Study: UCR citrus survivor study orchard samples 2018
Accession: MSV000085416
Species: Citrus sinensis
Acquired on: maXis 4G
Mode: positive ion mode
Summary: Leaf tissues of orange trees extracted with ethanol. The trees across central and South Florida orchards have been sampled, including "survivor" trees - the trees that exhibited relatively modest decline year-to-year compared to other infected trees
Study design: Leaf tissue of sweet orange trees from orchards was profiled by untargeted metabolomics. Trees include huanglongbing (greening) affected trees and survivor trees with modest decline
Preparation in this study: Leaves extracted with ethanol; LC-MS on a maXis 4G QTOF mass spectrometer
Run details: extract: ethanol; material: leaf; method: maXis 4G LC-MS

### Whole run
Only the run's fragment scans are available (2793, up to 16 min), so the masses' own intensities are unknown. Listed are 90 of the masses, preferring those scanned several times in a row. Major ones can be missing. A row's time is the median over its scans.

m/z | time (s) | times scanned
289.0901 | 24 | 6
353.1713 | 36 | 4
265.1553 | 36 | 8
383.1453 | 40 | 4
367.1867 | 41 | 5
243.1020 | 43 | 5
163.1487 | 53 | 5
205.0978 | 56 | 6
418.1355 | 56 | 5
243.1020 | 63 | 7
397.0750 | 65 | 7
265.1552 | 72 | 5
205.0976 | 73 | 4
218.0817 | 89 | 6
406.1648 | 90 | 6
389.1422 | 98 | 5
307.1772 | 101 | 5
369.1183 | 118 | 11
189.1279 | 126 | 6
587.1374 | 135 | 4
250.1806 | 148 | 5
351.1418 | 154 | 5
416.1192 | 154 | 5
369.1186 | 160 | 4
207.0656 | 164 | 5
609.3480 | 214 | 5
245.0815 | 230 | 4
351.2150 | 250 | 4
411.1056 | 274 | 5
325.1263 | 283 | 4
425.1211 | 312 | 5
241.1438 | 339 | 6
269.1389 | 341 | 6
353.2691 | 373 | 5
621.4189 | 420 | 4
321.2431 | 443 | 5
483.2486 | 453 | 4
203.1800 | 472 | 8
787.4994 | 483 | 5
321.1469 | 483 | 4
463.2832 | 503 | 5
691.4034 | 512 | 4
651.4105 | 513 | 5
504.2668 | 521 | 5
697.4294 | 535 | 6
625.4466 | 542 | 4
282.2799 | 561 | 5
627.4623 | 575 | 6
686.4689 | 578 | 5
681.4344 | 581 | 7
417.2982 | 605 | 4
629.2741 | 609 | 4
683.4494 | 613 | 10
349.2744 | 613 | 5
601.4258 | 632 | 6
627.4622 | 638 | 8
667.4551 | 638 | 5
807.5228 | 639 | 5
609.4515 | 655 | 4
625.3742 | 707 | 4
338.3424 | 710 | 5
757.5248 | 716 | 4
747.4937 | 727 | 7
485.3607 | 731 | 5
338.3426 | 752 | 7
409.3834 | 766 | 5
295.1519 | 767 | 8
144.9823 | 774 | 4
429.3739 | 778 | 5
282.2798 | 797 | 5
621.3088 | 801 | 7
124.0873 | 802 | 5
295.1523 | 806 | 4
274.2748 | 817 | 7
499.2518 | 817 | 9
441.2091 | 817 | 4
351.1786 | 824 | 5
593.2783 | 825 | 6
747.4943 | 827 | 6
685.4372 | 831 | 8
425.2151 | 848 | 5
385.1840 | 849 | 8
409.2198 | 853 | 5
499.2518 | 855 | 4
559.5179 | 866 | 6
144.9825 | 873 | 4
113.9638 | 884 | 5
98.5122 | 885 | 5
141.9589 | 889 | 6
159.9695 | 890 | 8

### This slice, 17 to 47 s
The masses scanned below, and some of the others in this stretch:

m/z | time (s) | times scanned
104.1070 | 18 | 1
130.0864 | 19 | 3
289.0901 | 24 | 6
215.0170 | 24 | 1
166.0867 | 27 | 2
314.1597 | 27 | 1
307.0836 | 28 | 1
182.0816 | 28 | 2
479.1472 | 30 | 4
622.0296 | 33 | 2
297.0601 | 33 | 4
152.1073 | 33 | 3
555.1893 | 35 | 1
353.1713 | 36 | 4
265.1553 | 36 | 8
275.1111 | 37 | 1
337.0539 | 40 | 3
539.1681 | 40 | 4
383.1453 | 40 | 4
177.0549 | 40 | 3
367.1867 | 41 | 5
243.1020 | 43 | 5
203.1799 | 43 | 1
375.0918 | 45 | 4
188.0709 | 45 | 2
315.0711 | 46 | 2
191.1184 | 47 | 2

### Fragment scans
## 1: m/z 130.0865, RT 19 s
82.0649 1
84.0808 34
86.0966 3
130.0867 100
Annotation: C6H12NO2+; most likely C6H11NO2 as [M+H]+. No structure assigned. Estimated probability 0.98.
Chance of each structure for C6H11NO2 [M+H]+: 0.11 Pipecolic acid, O=C(O)C1CCCCN1; 0.89 not listed
Peak assignments: 84.0808: C5H10N+ loss of CH2O2; 86.0966: C5H12N+ loss of CO2; 130.0867: C6H12NO2+ precursor

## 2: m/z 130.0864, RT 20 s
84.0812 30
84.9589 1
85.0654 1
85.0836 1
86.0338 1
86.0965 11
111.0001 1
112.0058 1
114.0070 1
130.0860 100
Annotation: C6H12NO2+; most likely C6H11NO2 as [M+H]+. No structure assigned. Estimated probability 0.92. Likely class: Carboxylic acids and derivatives.
Chance of each structure for C6H11NO2 [M+H]+: 0.19 Pipecolic acid, O=C(O)C1CCCCN1; 0.05 N-Methyl-L-proline, CN1CCCC1C(=O)O; 0.03 cycloleucine, NC1(C(=O)O)CCCC1; 0.73 not listed
Peak assignments: 84.0812: C5H10N+ loss of CH2O2; 86.0965: C5H12N+ loss of CO2; 130.0860: C6H12NO2+ precursor

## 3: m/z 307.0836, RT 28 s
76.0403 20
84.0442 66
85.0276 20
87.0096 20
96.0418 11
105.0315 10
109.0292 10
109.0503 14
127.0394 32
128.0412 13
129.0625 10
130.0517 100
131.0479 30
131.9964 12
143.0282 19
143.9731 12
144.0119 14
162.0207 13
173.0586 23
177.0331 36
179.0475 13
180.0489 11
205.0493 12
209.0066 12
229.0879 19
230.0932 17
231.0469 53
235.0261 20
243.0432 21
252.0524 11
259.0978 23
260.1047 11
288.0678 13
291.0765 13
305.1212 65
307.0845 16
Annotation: Low-mass fragments fit 127.0394 C6H7O3+, 84.0442 C4H6NO+. Often a marker: 84.0442 (glutamate or glutamine fragment); isomers are possible. Formula: undetermined. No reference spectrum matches.

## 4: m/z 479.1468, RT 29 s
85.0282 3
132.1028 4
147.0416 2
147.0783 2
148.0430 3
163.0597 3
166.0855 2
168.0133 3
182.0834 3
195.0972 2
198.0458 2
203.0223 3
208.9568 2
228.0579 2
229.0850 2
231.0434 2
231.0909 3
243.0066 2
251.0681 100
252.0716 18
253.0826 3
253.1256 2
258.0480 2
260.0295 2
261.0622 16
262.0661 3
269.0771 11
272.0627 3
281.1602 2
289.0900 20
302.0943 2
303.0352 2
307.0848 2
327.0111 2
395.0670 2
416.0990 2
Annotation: Ion formula C28H24NaO6+; adduct and structure open. A better scan would help confirm this. Estimated probability 0.96.
Peak assignments: 251.0681: C14H12NaO3+

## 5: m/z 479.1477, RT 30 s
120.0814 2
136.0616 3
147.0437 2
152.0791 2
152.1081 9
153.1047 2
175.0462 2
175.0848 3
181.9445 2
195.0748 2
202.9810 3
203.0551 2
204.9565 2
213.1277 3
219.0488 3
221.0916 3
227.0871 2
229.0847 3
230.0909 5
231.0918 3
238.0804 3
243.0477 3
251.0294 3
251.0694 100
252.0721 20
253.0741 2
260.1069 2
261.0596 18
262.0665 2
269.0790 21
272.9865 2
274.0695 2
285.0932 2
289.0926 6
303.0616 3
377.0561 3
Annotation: Ion formula C28H24NaO6+; adduct and structure open. Estimated probability 0.99.
Peak assignments: 251.0694: C16H11O3+; 269.0790: C14H14NaO4+

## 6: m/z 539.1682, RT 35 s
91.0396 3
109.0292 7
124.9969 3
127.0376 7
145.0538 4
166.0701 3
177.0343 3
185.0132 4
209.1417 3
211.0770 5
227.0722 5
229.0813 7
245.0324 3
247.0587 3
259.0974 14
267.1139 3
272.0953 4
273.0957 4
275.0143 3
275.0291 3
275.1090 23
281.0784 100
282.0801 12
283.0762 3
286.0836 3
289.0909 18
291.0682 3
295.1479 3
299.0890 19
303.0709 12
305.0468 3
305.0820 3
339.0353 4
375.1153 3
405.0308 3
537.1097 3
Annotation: Ion formula C30H28NaO8+; adduct and structure open. Estimated probability 0.98.
Peak assignments: 109.0292: C6H5O2+; 127.0376: C4H8NaO3+; 259.0974: C15H15O4+; 273.0957: C10H18NaO7+; 281.0784: C15H14NaO4+; 299.0890: C15H16NaO5+

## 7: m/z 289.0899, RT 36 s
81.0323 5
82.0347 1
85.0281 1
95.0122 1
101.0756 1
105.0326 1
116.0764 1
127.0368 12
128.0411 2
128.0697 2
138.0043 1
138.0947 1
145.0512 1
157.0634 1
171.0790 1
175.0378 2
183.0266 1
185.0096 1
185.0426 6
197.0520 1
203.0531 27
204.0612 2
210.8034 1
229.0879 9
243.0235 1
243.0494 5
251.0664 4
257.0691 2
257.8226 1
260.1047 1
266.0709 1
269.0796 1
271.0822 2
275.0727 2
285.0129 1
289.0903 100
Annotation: C10H18NaO8+; most likely C10H18O8 as [M+Na]+. No structure assigned. Estimated probability 0.95.
Chance of each structure for C10H18O8 [M+Na]+: 0.50 CC(C)(OC1OC(CO)C(O)C(O)C1O)C(=O)O; 0.50 not listed
Peak assignments: 85.0281: C4H5O2+; 127.0368: C4H8NaO3+ loss of C6H10O5; 185.0426: C6H10NaO5+ loss of C4H8O3; 203.0531: C6H12NaO6+ loss of C4H6O2; 289.0903: C10H18NaO8+ precursor

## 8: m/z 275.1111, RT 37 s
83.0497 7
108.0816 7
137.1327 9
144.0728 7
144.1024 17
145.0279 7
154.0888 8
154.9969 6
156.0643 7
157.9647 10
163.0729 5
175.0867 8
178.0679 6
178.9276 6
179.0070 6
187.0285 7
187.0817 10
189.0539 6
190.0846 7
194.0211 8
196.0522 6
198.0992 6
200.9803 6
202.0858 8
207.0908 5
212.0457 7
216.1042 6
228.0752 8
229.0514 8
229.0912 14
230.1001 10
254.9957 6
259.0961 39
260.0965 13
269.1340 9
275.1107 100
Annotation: Low-mass fragments fit 144.1024 C7H14NO2+, 137.1327 C10H17+, 83.0497 C5H7O+. Formula: undetermined. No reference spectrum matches.

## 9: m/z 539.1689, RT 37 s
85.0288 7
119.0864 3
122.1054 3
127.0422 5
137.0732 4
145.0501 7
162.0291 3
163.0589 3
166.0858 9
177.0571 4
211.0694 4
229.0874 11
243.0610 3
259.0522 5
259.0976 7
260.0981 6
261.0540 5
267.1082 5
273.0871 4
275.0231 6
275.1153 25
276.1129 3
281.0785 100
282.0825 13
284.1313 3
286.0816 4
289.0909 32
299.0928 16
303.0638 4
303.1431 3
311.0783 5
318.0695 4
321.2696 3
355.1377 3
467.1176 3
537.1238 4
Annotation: Ion formula C30H28NaO8+; adduct and structure open. Estimated probability 0.98.
Peak assignments: 85.0288: C4H5O2+; 145.0501: C6H9O4+; 259.0976: C15H15O4+; 261.0540: C17H9O3+; 267.1082: C10H19O8+; 281.0785: C15H14NaO4+; 289.0909: C12H17O8+; 299.0928: C17H15O5+; 303.0638: C17H12NaO4+

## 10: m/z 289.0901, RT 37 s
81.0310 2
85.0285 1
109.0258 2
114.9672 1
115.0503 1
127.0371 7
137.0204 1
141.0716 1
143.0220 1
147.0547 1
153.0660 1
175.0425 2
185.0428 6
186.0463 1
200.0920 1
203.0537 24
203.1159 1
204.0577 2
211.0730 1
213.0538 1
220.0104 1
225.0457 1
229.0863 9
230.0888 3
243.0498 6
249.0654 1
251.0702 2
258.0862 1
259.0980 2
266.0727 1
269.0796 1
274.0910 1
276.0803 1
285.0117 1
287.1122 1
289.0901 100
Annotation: C10H18NaO8+; most likely C10H18O8 as [M+Na]+. No structure assigned. Estimated probability 0.94.
Chance of each structure for C10H18O8 [M+Na]+: 0.50 CC(C)(OC1OC(CO)C(O)C(O)C1O)C(=O)O; 0.50 not listed
Peak assignments: 81.0310: C3H6NaO+; 85.0285: C4H5O2+; 109.0258: C4H6NaO2+ loss of C6H12O6; 127.0371: C4H8NaO3+ loss of C6H10O5; 185.0428: C6H10NaO5+ loss of C4H8O3; 203.0537: C6H12NaO6+ loss of C4H6O2; 289.0901: C10H18NaO8+ precursor

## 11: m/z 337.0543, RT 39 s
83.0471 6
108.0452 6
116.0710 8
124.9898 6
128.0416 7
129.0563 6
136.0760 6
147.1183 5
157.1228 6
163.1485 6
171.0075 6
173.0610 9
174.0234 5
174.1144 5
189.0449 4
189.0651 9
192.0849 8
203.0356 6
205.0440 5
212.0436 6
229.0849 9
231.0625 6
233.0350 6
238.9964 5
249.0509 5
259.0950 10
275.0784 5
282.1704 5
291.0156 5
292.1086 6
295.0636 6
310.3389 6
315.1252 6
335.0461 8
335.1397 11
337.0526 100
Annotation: Best ion formula, uncertain: C13H14NaO9+. Another ion of the same compound would help confirm this.

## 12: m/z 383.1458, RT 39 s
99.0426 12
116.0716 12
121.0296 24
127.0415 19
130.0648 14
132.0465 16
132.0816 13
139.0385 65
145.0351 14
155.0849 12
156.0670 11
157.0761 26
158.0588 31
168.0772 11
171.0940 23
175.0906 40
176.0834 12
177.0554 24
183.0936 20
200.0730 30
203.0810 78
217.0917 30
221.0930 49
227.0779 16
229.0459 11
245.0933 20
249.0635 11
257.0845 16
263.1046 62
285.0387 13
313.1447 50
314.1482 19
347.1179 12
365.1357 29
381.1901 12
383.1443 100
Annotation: Ion formula C17H23N2O8+; adduct and structure open. A better scan would help confirm this.

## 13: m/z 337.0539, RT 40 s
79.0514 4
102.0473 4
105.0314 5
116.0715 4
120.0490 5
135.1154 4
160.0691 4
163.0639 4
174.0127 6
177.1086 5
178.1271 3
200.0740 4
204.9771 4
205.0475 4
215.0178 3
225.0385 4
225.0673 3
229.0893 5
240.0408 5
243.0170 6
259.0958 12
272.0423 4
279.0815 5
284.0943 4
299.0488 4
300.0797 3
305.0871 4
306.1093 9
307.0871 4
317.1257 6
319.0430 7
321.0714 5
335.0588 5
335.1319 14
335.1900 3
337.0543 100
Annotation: Best ion formula, uncertain: C13H14NaO9+.

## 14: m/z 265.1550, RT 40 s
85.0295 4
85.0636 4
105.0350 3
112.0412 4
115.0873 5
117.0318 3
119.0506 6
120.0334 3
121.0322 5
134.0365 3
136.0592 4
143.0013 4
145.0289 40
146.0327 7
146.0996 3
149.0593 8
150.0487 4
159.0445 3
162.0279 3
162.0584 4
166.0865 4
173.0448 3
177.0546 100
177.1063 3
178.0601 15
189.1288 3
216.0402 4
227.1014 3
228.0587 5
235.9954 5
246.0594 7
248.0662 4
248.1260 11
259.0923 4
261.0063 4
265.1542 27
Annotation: [M+H]+ of C14H20N2O3; probably Feruloylputrescine, COc1cc(C=CC(=O)NCCCCN)ccc1O or a near isomer. Estimated probability 0.75. Likely class: Cinnamic acids and derivatives.
Chance of each structure for C14H20N2O3 [M+H]+: 0.43 Feruloylputrescine, COc1cc(C=CC(=O)NCCCCN)ccc1O; 0.09 COc1ccc(C=CC(=O)NCCCCN)cc1O; 0.48 not listed
Peak assignments: 115.0873: C5H11N2O+ loss of C9H10O2; 145.0289: C9H5O2+; 149.0593: C9H9O2+ loss of C5H12N2O; 166.0865: C9H12NO2+ loss of C5H9NO; 177.0546: C10H9O3+ loss of C4H12N2; 265.1542: C14H21N2O3+ precursor

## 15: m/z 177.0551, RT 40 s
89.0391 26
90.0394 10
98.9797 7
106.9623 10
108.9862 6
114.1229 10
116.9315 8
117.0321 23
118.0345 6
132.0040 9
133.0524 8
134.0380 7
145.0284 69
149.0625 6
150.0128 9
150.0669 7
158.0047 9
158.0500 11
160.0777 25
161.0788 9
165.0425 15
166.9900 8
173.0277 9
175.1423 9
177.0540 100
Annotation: Ion formula C10H9O3+; adduct and structure open. Possibly formed in the source.

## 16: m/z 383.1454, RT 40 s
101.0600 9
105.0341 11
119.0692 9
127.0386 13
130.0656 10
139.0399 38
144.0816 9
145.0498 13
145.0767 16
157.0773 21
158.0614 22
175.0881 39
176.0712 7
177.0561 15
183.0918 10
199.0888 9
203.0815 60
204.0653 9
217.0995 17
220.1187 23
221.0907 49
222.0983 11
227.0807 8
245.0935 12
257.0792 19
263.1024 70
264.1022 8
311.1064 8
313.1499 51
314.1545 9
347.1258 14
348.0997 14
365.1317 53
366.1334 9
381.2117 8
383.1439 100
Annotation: Ion formula C17H23N2O8+; adduct and structure open. A better scan would help confirm this.

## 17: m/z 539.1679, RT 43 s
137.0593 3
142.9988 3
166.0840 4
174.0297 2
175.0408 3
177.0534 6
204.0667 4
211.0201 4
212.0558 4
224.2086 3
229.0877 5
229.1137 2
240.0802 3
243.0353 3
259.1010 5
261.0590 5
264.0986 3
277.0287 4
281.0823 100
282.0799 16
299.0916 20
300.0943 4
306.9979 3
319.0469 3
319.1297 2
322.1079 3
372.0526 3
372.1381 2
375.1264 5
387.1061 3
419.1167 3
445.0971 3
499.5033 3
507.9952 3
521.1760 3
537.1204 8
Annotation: Ion formula C30H28NaO8+; adduct and structure open.

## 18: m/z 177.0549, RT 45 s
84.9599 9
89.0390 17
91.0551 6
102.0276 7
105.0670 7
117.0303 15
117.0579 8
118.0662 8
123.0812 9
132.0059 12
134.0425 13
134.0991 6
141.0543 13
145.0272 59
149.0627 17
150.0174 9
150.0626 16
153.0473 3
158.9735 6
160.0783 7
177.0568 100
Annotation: Losses from the precursor: C3H2O3 to 91.0551. Low-mass fragments fit 89.0390 C7H5+. Formula: undetermined. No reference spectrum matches.

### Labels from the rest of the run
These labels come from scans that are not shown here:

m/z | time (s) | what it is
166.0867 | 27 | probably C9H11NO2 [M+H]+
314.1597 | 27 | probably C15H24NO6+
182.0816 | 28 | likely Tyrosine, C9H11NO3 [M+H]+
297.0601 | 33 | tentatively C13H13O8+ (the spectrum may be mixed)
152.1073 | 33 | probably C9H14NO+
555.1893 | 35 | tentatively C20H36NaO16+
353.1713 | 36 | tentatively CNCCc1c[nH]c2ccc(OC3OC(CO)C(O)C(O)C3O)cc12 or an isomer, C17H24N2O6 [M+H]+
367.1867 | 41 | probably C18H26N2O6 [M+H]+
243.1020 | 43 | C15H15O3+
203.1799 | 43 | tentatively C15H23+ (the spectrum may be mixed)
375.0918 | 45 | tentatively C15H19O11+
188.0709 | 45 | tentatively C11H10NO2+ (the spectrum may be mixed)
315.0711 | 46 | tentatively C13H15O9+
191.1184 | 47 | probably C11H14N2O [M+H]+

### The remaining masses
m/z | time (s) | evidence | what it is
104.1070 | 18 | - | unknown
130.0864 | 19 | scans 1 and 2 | probably C6H11NO2 [M+H]+
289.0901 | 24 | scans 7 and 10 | probably C10H18O8 [M+Na]+
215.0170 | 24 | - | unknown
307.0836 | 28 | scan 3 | unknown
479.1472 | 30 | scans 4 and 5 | probably C28H24NaO6+
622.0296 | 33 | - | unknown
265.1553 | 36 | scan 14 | likely Feruloylputrescine or an isomer, C14H20N2O3 [M+H]+
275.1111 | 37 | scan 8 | unknown
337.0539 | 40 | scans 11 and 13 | tentatively C13H14NaO9+
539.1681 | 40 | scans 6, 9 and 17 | C30H28NaO8+
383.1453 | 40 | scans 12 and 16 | probably C17H23N2O8+
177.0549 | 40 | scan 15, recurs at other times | probably C10H9O3+ (perhaps background, or a peak's tail)